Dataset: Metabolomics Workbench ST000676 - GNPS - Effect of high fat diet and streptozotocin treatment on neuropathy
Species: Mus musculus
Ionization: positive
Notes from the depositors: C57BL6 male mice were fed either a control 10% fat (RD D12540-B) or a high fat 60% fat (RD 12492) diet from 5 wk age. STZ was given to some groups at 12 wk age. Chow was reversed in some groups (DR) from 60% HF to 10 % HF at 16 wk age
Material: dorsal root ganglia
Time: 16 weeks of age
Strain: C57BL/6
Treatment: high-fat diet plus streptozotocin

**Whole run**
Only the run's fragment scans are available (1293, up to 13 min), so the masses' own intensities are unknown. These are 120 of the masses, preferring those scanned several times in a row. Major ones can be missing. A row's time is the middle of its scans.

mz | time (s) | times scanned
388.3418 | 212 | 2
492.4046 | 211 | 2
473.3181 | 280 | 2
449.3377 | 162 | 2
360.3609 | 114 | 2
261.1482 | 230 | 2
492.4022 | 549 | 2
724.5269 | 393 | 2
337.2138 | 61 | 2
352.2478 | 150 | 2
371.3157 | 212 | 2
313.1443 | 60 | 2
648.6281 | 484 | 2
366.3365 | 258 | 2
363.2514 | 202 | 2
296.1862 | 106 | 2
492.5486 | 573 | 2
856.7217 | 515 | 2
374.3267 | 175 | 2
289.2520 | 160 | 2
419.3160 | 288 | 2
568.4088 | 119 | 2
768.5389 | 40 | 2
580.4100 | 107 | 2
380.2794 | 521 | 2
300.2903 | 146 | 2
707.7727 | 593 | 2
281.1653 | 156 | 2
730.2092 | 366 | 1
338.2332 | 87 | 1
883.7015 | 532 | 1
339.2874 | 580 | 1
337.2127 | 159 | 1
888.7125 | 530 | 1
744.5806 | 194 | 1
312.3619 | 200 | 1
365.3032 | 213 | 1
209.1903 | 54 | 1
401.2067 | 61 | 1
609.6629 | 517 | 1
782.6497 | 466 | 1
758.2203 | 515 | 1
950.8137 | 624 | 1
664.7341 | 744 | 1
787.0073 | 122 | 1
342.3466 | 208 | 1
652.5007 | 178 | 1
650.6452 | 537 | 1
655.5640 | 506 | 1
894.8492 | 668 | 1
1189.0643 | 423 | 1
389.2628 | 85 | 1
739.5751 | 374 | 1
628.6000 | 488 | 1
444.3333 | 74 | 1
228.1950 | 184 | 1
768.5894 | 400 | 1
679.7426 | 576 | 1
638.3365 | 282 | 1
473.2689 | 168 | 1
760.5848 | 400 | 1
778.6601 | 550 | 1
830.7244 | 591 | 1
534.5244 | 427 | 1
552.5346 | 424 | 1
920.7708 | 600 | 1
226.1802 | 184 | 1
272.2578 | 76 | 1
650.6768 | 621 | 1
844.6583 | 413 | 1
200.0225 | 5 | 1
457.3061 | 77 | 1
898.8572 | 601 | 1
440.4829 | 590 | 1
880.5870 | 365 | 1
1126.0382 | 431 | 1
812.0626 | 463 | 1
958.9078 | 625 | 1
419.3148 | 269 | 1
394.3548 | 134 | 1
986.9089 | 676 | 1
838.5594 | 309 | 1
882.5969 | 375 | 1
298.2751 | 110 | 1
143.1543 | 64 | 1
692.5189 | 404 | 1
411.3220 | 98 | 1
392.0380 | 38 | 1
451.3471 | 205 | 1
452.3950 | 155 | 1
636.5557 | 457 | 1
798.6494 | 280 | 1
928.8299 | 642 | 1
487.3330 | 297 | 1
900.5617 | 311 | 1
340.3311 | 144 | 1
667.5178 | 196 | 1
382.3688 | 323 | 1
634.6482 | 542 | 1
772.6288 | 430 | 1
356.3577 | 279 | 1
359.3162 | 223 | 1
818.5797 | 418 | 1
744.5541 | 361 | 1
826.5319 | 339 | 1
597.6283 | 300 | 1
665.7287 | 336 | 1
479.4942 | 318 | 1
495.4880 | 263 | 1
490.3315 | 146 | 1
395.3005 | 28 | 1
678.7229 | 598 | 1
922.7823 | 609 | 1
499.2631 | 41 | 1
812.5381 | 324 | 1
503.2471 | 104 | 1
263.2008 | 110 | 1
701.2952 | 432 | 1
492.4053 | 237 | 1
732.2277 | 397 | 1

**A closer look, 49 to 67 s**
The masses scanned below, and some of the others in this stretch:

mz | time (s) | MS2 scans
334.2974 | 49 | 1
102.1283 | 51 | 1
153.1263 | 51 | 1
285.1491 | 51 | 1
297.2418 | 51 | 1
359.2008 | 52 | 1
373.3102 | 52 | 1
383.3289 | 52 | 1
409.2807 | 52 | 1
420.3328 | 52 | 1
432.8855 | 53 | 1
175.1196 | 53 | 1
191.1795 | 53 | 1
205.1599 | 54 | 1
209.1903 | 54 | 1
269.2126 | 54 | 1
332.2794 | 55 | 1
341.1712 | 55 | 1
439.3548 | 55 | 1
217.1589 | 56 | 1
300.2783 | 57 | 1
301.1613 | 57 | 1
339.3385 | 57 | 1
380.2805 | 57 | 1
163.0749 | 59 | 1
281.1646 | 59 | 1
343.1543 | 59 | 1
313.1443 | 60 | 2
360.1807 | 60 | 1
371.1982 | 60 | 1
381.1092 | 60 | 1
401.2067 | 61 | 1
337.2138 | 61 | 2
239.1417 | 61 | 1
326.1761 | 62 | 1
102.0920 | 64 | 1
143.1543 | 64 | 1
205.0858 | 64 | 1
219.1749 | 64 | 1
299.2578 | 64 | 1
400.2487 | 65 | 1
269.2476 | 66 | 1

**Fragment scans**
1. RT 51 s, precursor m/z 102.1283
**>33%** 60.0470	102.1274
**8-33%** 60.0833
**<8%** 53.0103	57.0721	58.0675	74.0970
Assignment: Ion formula probably C6H16N+.

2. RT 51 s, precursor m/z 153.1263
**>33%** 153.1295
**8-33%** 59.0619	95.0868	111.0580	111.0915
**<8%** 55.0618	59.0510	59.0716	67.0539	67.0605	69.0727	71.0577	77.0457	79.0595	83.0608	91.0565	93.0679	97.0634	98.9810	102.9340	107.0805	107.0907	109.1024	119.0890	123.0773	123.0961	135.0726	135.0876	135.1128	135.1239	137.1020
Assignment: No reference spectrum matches. No confident formula. By mass alone: 111.0915 C6H11N2+, 83.0608 C4H7N2+, 67.0539 C5H7+.

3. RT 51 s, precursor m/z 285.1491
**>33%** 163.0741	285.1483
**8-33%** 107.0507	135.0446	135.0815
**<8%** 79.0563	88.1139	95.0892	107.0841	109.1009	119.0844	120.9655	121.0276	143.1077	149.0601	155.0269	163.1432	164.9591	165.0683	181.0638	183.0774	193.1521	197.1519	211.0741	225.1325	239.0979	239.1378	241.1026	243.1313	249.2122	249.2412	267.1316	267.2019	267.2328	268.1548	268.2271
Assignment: Ion formula probably C18H21O3+. This scan alone may not settle the call.

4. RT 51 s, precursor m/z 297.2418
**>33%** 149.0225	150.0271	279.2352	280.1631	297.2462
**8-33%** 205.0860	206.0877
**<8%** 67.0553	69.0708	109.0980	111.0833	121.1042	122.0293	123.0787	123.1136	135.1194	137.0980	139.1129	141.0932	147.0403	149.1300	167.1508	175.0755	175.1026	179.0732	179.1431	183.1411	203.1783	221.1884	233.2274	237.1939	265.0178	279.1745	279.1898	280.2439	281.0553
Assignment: Ion formula probably C18H33O3+. Another ion of the same compound would help confirm this.

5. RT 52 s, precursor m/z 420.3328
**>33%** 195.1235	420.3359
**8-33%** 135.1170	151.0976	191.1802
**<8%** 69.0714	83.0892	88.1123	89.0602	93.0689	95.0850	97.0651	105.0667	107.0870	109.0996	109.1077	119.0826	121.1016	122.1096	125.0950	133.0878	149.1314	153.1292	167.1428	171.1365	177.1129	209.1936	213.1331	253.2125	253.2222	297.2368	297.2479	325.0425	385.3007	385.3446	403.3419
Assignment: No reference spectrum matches. Ranked ion formulas (unconfirmed): C22H46NO6+ 0.33. By mass alone: 135.1170 C10H15+, 121.1016 C9H13+, 95.0850 C7H11+, 89.0602 C4H9O2+, 88.1123 C5H14N+.

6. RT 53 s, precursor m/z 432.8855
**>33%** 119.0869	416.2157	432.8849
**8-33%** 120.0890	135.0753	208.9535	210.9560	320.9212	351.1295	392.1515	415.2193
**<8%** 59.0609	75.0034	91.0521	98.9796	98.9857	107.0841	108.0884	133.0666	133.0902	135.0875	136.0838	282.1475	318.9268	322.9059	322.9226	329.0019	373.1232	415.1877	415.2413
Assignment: Reads as inorganic or metal-containing ion. This scan alone may not settle the call. (p = 0.77)

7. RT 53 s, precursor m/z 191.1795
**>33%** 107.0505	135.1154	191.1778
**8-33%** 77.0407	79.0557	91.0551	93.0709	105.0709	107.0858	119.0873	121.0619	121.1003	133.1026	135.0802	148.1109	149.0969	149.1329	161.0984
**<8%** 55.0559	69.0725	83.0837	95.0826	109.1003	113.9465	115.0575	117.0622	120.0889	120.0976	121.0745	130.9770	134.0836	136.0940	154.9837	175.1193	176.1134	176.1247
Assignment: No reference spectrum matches. No confident formula. By mass alone: 149.1329 C11H17+, 107.0858 C8H11+, 91.0551 C7H7+. Possible markers: 91.0551 (benzyl or tropylium).

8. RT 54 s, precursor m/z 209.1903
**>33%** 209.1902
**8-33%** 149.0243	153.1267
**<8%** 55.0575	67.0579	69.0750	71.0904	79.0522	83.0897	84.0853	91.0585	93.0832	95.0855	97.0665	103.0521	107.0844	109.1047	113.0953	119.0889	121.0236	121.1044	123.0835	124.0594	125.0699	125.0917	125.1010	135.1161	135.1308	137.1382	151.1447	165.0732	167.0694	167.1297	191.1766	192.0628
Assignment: Ion formula probably C14H25O+. This scan alone may not settle the call.

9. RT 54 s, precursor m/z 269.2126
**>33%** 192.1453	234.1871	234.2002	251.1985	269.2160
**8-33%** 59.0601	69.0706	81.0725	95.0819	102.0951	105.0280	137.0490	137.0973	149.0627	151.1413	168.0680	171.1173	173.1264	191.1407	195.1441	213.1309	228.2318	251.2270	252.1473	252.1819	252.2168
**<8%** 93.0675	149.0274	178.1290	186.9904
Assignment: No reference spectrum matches. No confident formula. By mass alone: 69.0706 C5H9+, 59.0601 C2H7N2+.

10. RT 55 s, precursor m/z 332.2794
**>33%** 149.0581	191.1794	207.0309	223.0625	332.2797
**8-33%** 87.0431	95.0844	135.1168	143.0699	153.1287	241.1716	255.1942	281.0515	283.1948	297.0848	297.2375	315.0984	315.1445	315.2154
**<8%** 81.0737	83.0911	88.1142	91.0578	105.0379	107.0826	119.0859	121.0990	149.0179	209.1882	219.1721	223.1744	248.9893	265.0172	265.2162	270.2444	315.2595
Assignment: Ion formula probably C18H38NO4+. This scan alone may not settle the call.

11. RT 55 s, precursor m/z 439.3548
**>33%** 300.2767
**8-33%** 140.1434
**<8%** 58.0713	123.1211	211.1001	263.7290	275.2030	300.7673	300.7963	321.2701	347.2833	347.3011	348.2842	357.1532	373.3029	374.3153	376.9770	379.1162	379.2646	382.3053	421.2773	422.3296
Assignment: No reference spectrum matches. Ranked ion formulas (unconfirmed): C25H47N2O4+ 0.19. By mass alone: 140.1434 C9H18N+.

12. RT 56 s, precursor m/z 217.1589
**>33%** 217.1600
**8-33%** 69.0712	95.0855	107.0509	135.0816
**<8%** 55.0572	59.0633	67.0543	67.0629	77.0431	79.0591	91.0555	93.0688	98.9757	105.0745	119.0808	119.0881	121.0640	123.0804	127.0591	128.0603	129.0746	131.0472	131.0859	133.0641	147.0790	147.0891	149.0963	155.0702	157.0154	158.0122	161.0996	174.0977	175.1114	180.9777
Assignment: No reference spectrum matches. No confident formula. Neutral losses: C3H6 to 175.1114, C5H8 to 149.0963. By mass alone: 149.0963 C10H13O+, 95.0855 C7H11+, 67.0543 C5H7+.

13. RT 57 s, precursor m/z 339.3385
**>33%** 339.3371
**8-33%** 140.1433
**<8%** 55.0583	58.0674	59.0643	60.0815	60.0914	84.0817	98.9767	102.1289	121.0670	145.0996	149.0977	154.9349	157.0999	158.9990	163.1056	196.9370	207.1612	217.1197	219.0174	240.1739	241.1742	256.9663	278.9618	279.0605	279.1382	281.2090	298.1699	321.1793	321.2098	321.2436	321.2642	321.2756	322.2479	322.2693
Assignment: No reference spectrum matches. No confident formula. By mass alone: 140.1433 C9H18N+, 84.0817 C5H10N+, 60.0815 C3H10N+.

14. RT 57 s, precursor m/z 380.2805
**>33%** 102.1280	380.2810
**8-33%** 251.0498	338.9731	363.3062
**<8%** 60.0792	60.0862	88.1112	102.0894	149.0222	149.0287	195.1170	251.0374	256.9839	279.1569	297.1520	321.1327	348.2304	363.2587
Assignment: Ion formula probably C22H38NO4+. This scan alone may not settle the call. (p = 0.64).
Annotated peaks: 380.2810 C22H38NO4+ (precursor); 102.1280 C6H16N+

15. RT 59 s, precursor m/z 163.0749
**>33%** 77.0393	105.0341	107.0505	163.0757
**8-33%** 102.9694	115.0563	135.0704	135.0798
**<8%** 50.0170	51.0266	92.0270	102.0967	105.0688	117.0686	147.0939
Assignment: Composition C10H11O2+; not identified further. This scan alone may not settle the call. (p = 0.92).
Annotated peaks: 163.0757 C10H11O2+ (precursor); 135.0798 C9H11O+ (loss of CO); 105.0341 C7H5O+ (loss of C3H6O); 77.0393 C6H5+ (loss of C4H6O2)

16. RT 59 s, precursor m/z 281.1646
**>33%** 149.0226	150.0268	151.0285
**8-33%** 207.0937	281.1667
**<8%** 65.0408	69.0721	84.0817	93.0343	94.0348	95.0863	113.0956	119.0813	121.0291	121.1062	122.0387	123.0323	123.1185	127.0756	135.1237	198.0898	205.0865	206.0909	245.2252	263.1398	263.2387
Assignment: Ion formula probably C16H23O4+. The selected precursor is its M+2 isotope peak.

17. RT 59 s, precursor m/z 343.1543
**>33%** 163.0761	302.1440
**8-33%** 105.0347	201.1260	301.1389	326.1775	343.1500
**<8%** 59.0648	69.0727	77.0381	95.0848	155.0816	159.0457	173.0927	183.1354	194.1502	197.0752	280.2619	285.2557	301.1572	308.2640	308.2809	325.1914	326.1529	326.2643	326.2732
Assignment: [M+H]+ of C20H22O5; probably Di(propylene glycol) dibenzoate, CC(COCC(C)OC(=O)c1ccccc1)OC(=O)c1ccccc1 or a near isomer. This scan alone may not settle the call. (p = 0.71).
Annotated peaks: 163.0761 C10H11O2+
Possible structures for C20H22O5 [M+H]+ (probability): Di(propylene glycol) dibenzoate, CC(COCC(C)OC(=O)c1ccccc1)OC(=O)c1ccccc1 (0.38); 2-(2-benzoyloxypropoxy)propyl benzoate, CC(COC(=O)c1ccccc1)OCC(C)OC(=O)c1ccccc1 (0.05); 3-(3-benzoyloxypropoxy)propyl benzoate, O=C(OCCCOCCCOC(=O)c1ccccc1)c1ccccc1 (0.04); 3-(2-benzoyloxypropoxy)propyl benzoate, CC(COCCCOC(=O)c1ccccc1)OC(=O)c1ccccc1 (0.03); none of these (0.50)

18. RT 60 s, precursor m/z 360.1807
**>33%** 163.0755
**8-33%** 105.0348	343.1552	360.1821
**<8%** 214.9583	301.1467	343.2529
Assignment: Elutes with scan 17, and the two masses fit one molecule, C20H22O5, as [M+H]+ there and [M+NH4]+ here. Tentatively Di(propylene glycol) dibenzoate, CC(COCC(C)OC(=O)c1ccccc1)OC(=O)c1ccccc1 or a related isomer (C20H22O5, [M+NH4]+). (p = 0.58).
Annotated peaks: 360.1821 C20H26NO5+ (precursor); 343.1552 C20H23O5+ (loss of NH3); 163.0755 C10H11O2+
Possible structures for C20H22O5 [M+NH4]+ (probability): Di(propylene glycol) dibenzoate, CC(COCC(C)OC(=O)c1ccccc1)OC(=O)c1ccccc1 (0.40); 3-(3-benzoyloxypropoxy)propyl benzoate, O=C(OCCCOCCCOC(=O)c1ccccc1)c1ccccc1 (0.08); 2-(2-benzoyloxypropoxy)propyl benzoate, CC(COC(=O)c1ccccc1)OCC(C)OC(=O)c1ccccc1 (0.04); 2-(1-benzoyloxypropan-2-yloxy)propyl benzoate, CC(COC(=O)c1ccccc1)OC(C)COC(=O)c1ccccc1 (0.03); none of these (0.45)

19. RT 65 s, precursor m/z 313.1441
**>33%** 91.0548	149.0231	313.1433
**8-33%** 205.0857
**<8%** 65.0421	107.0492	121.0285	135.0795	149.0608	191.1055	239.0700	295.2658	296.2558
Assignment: [M+H]+ of C19H20O4; probably Benzyl butyl phthalate, CCCCOC(=O)c1ccccc1C(=O)OCc1ccccc1 or a near isomer. (p = 0.72). Likely class: Benzene and substituted derivatives.
Annotated peaks: 313.1433 C19H21O4+ (precursor); 205.0857 C12H13O3+; 149.0231 C8H5O3+; 91.0548 C7H7+

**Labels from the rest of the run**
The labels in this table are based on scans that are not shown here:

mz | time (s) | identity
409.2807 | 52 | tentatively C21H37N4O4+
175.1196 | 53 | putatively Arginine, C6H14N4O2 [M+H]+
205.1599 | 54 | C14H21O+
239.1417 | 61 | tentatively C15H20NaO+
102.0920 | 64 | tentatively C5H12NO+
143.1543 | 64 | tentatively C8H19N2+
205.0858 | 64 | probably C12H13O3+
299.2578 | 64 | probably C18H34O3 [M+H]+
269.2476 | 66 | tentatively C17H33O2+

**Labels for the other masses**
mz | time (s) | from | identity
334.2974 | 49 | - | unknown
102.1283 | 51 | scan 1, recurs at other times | tentatively C6H16N+ (perhaps background, or a peak's tail)
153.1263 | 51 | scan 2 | unknown
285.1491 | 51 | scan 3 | tentatively C18H21O3+
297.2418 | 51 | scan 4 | tentatively C18H33O3+
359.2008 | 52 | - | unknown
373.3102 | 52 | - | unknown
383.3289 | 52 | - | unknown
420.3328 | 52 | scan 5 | unknown
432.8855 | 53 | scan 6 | probably an inorganic or metal-containing ion
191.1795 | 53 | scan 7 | unknown
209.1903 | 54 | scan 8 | tentatively C14H25O+
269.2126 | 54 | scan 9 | unknown
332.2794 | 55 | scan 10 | tentatively C18H38NO4+
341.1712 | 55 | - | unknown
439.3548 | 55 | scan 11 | unknown
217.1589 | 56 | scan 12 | unknown
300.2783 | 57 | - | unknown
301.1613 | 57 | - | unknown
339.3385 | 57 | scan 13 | unknown
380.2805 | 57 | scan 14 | tentatively C22H38NO4+
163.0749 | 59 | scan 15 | probably C10H11O2+
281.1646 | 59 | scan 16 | perhaps an isotope peak of C16H23O4+
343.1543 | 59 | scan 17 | likely Di(propylene glycol) dibenzoate or an isomer, C20H22O5 [M+H]+, usually a lab contaminant
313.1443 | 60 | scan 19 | likely Benzyl butyl phthalate or an isomer, C19H20O4 [M+H]+, usually a lab contaminant
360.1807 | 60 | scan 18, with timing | probably [M+NH4]+ of the molecule that gives 343.1543 (likely Di(propylene glycol) dibenzoate or an isomer), usually a lab contaminant
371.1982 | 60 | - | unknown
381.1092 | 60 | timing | probably [M+K]+ of the molecule that gives 343.1543 (likely Di(propylene glycol) dibenzoate or an isomer), usually a lab contaminant
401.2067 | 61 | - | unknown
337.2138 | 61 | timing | probably [M+K]+ of the molecule that gives 299.2578 (C18H34O3)
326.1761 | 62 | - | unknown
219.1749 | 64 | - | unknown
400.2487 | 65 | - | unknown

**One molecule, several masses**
- At 59 s, 3 masses probably come from one molecule, likely Di(propylene glycol) dibenzoate or an isomer (C20H22O5), usually a lab contaminant: 343.1543 [M+H]+, 360.1807 [M+NH4]+ and 381.1092 [M+K]+.
- At 64 s, 2 masses probably come from one molecule, C18H34O3: 299.2578 [M+H]+ and 337.2138 [M+K]+.